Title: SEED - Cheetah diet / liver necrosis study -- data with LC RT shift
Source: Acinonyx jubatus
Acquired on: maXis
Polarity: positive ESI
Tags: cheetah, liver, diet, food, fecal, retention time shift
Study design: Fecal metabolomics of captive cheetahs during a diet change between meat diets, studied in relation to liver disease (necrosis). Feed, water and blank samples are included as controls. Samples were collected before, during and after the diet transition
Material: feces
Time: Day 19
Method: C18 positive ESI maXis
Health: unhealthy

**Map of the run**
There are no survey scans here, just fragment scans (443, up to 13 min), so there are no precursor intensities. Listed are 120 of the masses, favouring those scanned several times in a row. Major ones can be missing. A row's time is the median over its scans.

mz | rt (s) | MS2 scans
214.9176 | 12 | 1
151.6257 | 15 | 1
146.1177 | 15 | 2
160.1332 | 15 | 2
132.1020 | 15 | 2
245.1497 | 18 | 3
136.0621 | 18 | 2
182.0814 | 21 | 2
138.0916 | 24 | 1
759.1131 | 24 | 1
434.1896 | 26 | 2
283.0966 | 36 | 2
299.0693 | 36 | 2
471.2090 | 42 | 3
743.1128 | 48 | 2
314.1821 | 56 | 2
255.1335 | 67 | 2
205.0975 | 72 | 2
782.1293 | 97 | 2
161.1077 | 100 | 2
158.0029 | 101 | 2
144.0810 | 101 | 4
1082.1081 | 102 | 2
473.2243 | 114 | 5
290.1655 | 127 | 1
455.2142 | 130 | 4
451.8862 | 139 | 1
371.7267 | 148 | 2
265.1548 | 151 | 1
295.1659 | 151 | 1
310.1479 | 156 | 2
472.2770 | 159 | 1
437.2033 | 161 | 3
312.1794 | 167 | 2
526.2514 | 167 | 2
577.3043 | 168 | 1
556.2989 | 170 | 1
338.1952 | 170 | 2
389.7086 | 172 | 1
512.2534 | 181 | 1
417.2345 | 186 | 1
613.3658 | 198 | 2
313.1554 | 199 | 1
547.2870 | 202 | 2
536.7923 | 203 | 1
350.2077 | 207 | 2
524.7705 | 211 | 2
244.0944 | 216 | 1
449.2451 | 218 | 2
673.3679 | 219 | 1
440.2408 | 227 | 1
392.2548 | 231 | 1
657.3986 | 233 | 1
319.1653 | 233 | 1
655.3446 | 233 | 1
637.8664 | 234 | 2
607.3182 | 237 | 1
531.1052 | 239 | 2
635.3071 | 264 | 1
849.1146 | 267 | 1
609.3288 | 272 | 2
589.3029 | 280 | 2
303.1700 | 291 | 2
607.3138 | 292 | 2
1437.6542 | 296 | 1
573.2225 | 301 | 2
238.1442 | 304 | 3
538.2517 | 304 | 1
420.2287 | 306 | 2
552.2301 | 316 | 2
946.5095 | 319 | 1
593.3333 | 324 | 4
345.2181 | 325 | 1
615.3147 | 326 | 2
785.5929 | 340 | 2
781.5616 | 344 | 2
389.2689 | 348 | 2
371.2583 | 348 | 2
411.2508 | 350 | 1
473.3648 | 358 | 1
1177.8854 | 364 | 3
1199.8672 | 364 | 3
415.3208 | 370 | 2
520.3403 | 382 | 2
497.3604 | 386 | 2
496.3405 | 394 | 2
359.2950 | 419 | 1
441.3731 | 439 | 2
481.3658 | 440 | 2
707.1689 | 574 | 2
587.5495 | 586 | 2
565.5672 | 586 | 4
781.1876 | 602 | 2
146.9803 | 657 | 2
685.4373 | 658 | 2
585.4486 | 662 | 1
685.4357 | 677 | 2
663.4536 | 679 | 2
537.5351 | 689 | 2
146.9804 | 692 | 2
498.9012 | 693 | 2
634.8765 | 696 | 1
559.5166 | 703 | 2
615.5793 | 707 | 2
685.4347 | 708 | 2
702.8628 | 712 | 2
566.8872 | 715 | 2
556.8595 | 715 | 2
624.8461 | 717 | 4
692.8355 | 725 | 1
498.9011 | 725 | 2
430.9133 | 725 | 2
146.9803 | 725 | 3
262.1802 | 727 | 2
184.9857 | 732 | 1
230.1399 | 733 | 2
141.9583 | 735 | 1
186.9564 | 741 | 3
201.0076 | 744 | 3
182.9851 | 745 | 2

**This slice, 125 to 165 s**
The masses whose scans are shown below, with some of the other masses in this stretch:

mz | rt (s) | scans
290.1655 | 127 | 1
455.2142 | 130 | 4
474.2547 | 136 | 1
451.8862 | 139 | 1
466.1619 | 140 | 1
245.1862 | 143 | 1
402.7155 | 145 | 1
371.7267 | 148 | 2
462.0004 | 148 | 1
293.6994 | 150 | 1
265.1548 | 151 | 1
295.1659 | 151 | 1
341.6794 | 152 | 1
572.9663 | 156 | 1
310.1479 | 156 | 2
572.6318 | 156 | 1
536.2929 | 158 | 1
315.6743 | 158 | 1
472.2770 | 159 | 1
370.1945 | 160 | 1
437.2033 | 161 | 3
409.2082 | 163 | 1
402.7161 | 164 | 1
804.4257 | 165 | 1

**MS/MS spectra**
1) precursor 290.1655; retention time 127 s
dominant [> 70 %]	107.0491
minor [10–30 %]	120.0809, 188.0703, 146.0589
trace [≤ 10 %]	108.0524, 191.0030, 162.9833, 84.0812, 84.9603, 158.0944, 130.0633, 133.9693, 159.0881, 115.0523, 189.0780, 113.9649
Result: Fragments with one fitting formula: 120.0809 C8H10N+, 84.0812 C5H10N+. Commonly read as 120.0809 (phenylalanine immonium), though other structures fit. Formula: undetermined. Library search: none.

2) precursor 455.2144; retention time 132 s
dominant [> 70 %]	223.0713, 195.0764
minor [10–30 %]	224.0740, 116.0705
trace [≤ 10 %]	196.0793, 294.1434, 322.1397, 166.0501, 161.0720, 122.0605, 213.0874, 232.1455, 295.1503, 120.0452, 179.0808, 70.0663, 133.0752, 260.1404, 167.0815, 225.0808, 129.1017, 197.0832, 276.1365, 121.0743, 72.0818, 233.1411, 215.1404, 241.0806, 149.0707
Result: Best ion formula, uncertain: C20H31N4O8+. This spectrum alone may not be enough to confirm it. (p = 0.63).
Fragment ions:
- m/z 116.0705 C5H10NO2+
- m/z 195.0764 C9H11N2O3+
- m/z 223.0713 C10H11N2O4+
- m/z 322.1397 C15H20N3O5+ (C5H11NO3 lost)

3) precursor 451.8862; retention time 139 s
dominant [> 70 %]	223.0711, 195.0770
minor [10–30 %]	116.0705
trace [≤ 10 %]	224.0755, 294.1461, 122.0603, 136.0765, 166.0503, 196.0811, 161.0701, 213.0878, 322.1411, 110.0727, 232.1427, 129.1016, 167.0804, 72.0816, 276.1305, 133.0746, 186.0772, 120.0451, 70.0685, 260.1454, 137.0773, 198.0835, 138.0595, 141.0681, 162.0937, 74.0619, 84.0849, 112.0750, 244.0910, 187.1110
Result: Fragments with one fitting formula: 122.0603 C7H8NO+, 116.0705 C5H10NO2+. Formula: undetermined. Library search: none.

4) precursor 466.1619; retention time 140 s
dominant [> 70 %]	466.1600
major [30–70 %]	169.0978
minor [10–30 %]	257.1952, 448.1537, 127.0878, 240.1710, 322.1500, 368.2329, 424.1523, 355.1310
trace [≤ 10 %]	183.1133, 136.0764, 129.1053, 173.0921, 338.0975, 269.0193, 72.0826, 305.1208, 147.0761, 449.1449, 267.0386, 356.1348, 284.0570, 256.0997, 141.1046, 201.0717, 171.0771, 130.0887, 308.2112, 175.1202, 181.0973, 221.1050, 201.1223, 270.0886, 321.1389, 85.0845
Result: Losses from the precursor: C2H2O to 424.1523. Fragments with one fitting formula: 173.0921 C7H13N2O3+, 171.0771 C7H11N2O3+, 169.0978 C8H13N2O2+, 147.0761 C5H11N2O3+, 136.0764 C8H10NO+. Commonly read as 136.0764 (tyrosine immonium), though other structures fit. Formula: undetermined. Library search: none.

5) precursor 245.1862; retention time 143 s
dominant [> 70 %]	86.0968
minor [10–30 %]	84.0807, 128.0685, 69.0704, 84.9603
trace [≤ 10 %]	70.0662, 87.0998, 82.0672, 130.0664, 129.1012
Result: Ion C12H25N2O3+, likely [M+H]+ of C12H24N2O3; structure open. (p = 0.91). Class: Carboxylic acids and derivatives. A better scan would help confirm this.
Fragment ions:
- m/z 69.0704 C5H9+ (C7H16N2O3 lost)
- m/z 70.0662 C4H8N+ (C8H17NO3 lost)
- m/z 84.0807 C5H10N+ (C7H15NO3 lost)
- m/z 86.0968 C5H12N+ (C7H13NO3 lost)
- m/z 130.0664 C9H8N+
Possible structures for C12H24N2O3 [M+H]+ (probability):
- Isoleucylisoleucine, CCC(C)C(N)C(=O)NC(C(=O)O)C(C)CC 5%
- Leucylleucine, CC(C)CC(N)C(=O)NC(CC(C)C)C(=O)O 5%
- H-Leu-Ile-OH, CCC(C)C(NC(=O)C(N)CC(C)C)C(=O)O 4%
- H-Ile-Leu-OH, CCC(C)C(N)C(=O)NC(CC(C)C)C(=O)O 4%
- other 82%

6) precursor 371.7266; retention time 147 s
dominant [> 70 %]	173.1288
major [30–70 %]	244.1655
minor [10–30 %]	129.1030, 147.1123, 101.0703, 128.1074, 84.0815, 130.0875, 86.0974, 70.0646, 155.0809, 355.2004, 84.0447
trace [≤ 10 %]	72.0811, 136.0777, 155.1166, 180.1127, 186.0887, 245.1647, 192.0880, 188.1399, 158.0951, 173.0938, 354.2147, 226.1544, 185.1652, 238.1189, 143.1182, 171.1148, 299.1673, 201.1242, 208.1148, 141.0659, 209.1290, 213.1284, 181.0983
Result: Fragments with one fitting formula: 129.1030 C6H13N2O+, 128.1074 C7H14NO+, 84.0815 C5H10N+, 84.0447 C4H6NO+, 72.0811 C4H10N+. Commonly read as 84.0815 (lysine or pipecolate immonium), though other structures fit. Formula: undetermined. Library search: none.

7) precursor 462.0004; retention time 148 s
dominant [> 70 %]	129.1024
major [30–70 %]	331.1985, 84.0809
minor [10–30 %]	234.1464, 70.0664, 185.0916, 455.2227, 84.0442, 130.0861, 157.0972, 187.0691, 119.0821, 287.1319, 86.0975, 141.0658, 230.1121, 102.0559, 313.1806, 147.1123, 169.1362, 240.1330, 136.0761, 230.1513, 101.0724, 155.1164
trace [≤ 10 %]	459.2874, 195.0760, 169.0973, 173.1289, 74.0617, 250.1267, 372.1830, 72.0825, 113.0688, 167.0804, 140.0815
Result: Fragments with one fitting formula: 173.1289 C8H17N2O2+, 169.0973 C8H13N2O2+, 157.0972 C7H13N2O2+, 141.0658 C6H9N2O2+, 136.0761 C8H10NO+, 130.0861 C6H12NO2+, 129.1024 C6H13N2O+, 119.0821 C4H11N2O2+, 84.0809 C5H10N+, 84.0442 C4H6NO+. Commonly read as 84.0809 (lysine or pipecolate immonium), 84.0442 (glutamate or glutamine fragment), though other structures fit. Formula: undetermined. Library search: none.

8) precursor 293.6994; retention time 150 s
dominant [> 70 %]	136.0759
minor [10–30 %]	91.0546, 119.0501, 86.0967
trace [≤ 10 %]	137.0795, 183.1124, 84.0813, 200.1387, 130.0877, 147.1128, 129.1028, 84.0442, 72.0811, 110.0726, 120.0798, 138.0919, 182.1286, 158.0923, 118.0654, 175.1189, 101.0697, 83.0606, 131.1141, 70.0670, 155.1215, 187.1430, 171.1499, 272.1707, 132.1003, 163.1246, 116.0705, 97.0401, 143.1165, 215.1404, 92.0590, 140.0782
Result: Fragments with one fitting formula: 91.0546 C7H7+, 86.0967 C5H12N+, 84.0813 C5H10N+, 84.0442 C4H6NO+. Commonly read as 91.0546 (benzyl or tropylium), 86.0967 (leucine or isoleucine immonium), though other structures fit. Formula: undetermined. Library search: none.

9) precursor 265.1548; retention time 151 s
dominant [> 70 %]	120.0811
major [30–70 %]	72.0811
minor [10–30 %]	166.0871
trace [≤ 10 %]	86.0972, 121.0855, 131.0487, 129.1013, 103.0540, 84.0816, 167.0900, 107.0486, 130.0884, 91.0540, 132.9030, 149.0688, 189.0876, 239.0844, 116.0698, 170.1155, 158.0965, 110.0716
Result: Ion C14H21N2O3+, likely [M+H]+ of C14H20N2O3; structure open. (p = 0.98). Class: Carboxylic acids and derivatives.
Fragment ions:
- m/z 72.0811 C4H10N+ (C10H11NO3 lost)
- m/z 84.0816 C5H10N+ (C9H11NO3 lost)
- m/z 86.0972 C5H12N+ (C9H9NO3 lost)
- m/z 103.0540 C8H7+ (C6H14N2O3 lost)
- m/z 120.0811 C8H10N+ (C6H11NO3 lost)
- m/z 131.0487 C9H7O+ (C5H14N2O2 lost)
- m/z 166.0871 C9H12NO2+ (C5H9NO lost)
Possible structures for C14H20N2O3 [M+H]+ (probability):
- Valylphenylalanine, CC(C)C(N)C(=O)NC(Cc1ccccc1)C(=O)O 10%
- other 90%

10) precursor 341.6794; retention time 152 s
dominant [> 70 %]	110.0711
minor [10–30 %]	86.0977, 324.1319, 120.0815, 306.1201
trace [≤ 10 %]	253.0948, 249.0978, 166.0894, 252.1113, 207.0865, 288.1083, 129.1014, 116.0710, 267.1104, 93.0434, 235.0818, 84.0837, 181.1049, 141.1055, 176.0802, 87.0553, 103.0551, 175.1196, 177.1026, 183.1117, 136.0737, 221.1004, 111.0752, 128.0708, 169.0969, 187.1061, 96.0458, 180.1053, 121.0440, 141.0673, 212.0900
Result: Fragments with one fitting formula: 120.0815 C8H10N+, 116.0710 C5H10NO2+, 110.0711 C5H8N3+. Commonly read as 110.0711 (histidine immonium), though other structures fit. Formula: undetermined. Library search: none.

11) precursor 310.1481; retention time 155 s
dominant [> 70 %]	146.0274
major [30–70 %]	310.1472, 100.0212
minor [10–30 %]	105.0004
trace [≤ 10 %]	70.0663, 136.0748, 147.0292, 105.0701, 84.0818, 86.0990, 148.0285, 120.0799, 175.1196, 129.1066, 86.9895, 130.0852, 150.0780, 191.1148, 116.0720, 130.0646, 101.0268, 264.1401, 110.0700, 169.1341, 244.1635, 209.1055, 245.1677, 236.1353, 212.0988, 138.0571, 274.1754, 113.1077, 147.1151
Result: Candidate ion formulas, none certain: C16H24NO3S+, score 0.22. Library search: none.

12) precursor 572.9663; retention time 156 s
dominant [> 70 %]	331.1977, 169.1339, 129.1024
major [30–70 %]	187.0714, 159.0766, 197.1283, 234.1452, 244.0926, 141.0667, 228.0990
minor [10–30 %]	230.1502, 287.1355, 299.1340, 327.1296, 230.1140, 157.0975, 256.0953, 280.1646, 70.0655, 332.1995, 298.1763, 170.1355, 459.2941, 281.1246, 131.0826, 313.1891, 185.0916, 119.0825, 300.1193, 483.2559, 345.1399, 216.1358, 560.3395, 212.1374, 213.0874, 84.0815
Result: Fragments with one fitting formula: 169.1339 C9H17N2O+, 159.0766 C6H11N2O3+, 157.0975 C7H13N2O2+, 129.1024 C6H13N2O+, 84.0815 C5H10N+, 70.0655 C4H8N+. Commonly read as 70.0655 (proline immonium), though other structures fit. Formula: undetermined. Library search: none.

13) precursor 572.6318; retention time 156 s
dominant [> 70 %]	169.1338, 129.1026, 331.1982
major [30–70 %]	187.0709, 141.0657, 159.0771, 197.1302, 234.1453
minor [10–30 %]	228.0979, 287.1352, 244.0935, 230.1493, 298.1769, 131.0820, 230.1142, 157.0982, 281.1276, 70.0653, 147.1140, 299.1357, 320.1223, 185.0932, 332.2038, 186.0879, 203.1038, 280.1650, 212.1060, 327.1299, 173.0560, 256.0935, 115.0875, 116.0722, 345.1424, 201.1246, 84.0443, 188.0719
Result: Fragments with one fitting formula: 173.0560 C6H9N2O4+, 169.1338 C9H17N2O+, 159.0771 C6H11N2O3+, 141.0657 C6H9N2O2+, 131.0820 C5H11N2O2+, 129.1026 C6H13N2O+, 84.0443 C4H6NO+, 70.0653 C4H8N+. Commonly read as 70.0653 (proline immonium), though other structures fit. Formula: undetermined. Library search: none.

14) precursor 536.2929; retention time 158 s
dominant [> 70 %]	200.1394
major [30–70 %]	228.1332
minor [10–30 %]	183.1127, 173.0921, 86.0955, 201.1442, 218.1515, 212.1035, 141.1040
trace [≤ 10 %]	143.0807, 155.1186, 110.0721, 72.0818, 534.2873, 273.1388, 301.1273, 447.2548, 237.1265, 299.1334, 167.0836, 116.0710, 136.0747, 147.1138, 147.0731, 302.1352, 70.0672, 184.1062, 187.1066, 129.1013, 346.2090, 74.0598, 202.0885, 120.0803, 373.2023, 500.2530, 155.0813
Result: Fragments with one fitting formula: 173.0921 C7H13N2O3+, 155.1186 C8H15N2O+, 116.0710 C5H10NO2+. Formula: undetermined. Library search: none.

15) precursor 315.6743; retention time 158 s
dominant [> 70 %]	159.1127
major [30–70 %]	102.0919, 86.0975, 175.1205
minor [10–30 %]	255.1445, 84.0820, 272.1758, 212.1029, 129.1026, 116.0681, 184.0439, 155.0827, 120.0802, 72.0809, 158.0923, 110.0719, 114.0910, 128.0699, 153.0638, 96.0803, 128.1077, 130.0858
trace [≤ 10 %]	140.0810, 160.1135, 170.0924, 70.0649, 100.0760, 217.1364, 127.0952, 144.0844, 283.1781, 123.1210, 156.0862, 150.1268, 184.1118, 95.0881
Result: Fragments with one fitting formula: 110.0719 C5H8N3+, 102.0919 C5H12NO+, 100.0760 C5H10NO+, 72.0809 C4H10N+, 70.0649 C4H8N+. Formula: undetermined. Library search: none.

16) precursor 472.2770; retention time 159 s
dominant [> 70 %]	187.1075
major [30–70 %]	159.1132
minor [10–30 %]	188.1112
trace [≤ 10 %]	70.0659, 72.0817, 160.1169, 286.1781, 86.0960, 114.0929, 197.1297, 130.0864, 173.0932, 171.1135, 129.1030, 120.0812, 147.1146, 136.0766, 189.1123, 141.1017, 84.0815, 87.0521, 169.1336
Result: Best ion formula, uncertain: C21H38N5O7+. (p = 0.53).
Fragment ions:
- m/z 70.0659 C4H8N+
- m/z 72.0817 C4H10N+
- m/z 159.1132 C7H15N2O2+
- m/z 187.1075 C8H15N2O3+

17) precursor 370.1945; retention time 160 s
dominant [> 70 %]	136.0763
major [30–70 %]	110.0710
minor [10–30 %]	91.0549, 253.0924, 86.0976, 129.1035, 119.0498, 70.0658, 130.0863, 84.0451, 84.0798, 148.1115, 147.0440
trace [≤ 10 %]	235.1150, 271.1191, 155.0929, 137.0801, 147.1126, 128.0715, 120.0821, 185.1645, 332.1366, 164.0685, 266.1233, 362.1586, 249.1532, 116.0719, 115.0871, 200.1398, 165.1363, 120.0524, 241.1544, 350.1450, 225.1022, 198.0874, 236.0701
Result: Fragments with one fitting formula: 155.0929 C6H11N4O+, 147.1126 C6H15N2O2+, 136.0763 C8H10NO+, 130.0863 C6H12NO2+, 115.0871 C5H11N2O+, 110.0710 C5H8N3+, 91.0549 C7H7+, 84.0451 C4H6NO+, 70.0658 C4H8N+. Commonly read as 136.0763 (tyrosine immonium), 110.0710 (histidine immonium), 91.0549 (benzyl or tropylium), though other structures fit. Candidate ion formulas, none certain: C21H28N3OS+, score 0.39. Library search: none.

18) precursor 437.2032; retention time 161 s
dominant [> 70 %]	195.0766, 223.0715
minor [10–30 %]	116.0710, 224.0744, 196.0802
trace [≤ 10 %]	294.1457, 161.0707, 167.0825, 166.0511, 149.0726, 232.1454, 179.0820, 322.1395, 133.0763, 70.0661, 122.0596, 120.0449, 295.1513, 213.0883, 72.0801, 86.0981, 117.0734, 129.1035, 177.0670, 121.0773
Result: Best ion formula, uncertain: C20H29N4O7+. (p = 0.58).
Fragment ions:
- m/z 116.0710 C5H10NO2+
- m/z 161.0707 C9H9N2O+
- m/z 195.0766 C9H11N2O3+
- m/z 223.0715 C10H11N2O4+
- m/z 294.1457 C14H20N3O4+ (C6H9NO3 lost)

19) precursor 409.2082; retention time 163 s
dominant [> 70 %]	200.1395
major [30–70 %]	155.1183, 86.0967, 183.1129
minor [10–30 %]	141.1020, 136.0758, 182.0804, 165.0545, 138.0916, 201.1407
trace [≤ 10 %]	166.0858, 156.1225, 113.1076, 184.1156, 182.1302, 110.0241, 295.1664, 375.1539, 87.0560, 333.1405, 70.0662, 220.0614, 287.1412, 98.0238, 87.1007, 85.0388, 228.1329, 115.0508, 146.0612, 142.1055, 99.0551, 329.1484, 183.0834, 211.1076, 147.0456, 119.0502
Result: [M+H]+ of C19H28N4O6; a weak lead is Asn-Leu-Tyr, CC(C)CC(NC(=O)C(N)CC(N)=O)C(=O)NC(Cc1ccc(O)cc1)C(=O)O or something close to it. (p = 0.52). Class: Polypeptides.
Fragment ions:
- m/z 86.0967 C5H12N+
- m/z 87.0560 C3H7N2O+
- m/z 110.0241 C5H4NO2+
- m/z 113.1076 C6H13N2+
- m/z 136.0758 C8H10NO+
- m/z 138.0916 C8H12NO+
- m/z 141.1020 C7H13N2O+
- m/z 155.1183 C8H15N2O+
- m/z 165.0545 C9H9O3+
- m/z 166.0858 C9H12NO2+
- m/z 182.0804 C7H10N4O2+•
- m/z 183.1129 C9H15N2O2+
- m/z 200.1395 C9H18N3O2+
- m/z 295.1664 C15H23N2O4+ (C4H6N2O2 lost)
Possible structures for C19H28N4O6 [M+H]+ (probability):
- Asn-Leu-Tyr, CC(C)CC(NC(=O)C(N)CC(N)=O)C(=O)NC(Cc1ccc(O)cc1)C(=O)O 42%
- Asn-Ile-Tyr, CCC(C)C(NC(=O)C(N)CC(N)=O)C(=O)NC(Cc1ccc(O)cc1)C(=O)O 10%
- other 48%

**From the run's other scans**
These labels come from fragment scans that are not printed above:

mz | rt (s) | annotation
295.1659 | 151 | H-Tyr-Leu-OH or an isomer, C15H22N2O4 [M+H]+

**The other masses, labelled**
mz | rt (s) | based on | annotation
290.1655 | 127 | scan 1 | not assigned
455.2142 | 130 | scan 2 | tentatively C20H31N4O8+
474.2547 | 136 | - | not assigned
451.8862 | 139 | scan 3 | not assigned
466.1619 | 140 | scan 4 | not assigned
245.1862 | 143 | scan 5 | probably C12H24N2O3 [M+H]+
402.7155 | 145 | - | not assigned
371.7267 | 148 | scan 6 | not assigned
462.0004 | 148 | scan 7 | not assigned
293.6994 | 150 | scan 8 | not assigned
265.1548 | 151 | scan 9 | probably C14H20N2O3 [M+H]+
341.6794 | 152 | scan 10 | not assigned
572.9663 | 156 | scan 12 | not assigned
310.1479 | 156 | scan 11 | not assigned
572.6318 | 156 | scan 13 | not assigned
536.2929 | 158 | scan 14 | not assigned
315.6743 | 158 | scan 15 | not assigned
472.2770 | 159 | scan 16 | tentatively C21H38N5O7+
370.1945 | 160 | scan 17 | not assigned
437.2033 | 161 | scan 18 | tentatively C20H29N4O7+
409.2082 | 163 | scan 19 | tentatively Asn-Leu-Tyr or an isomer, C19H28N4O6 [M+H]+
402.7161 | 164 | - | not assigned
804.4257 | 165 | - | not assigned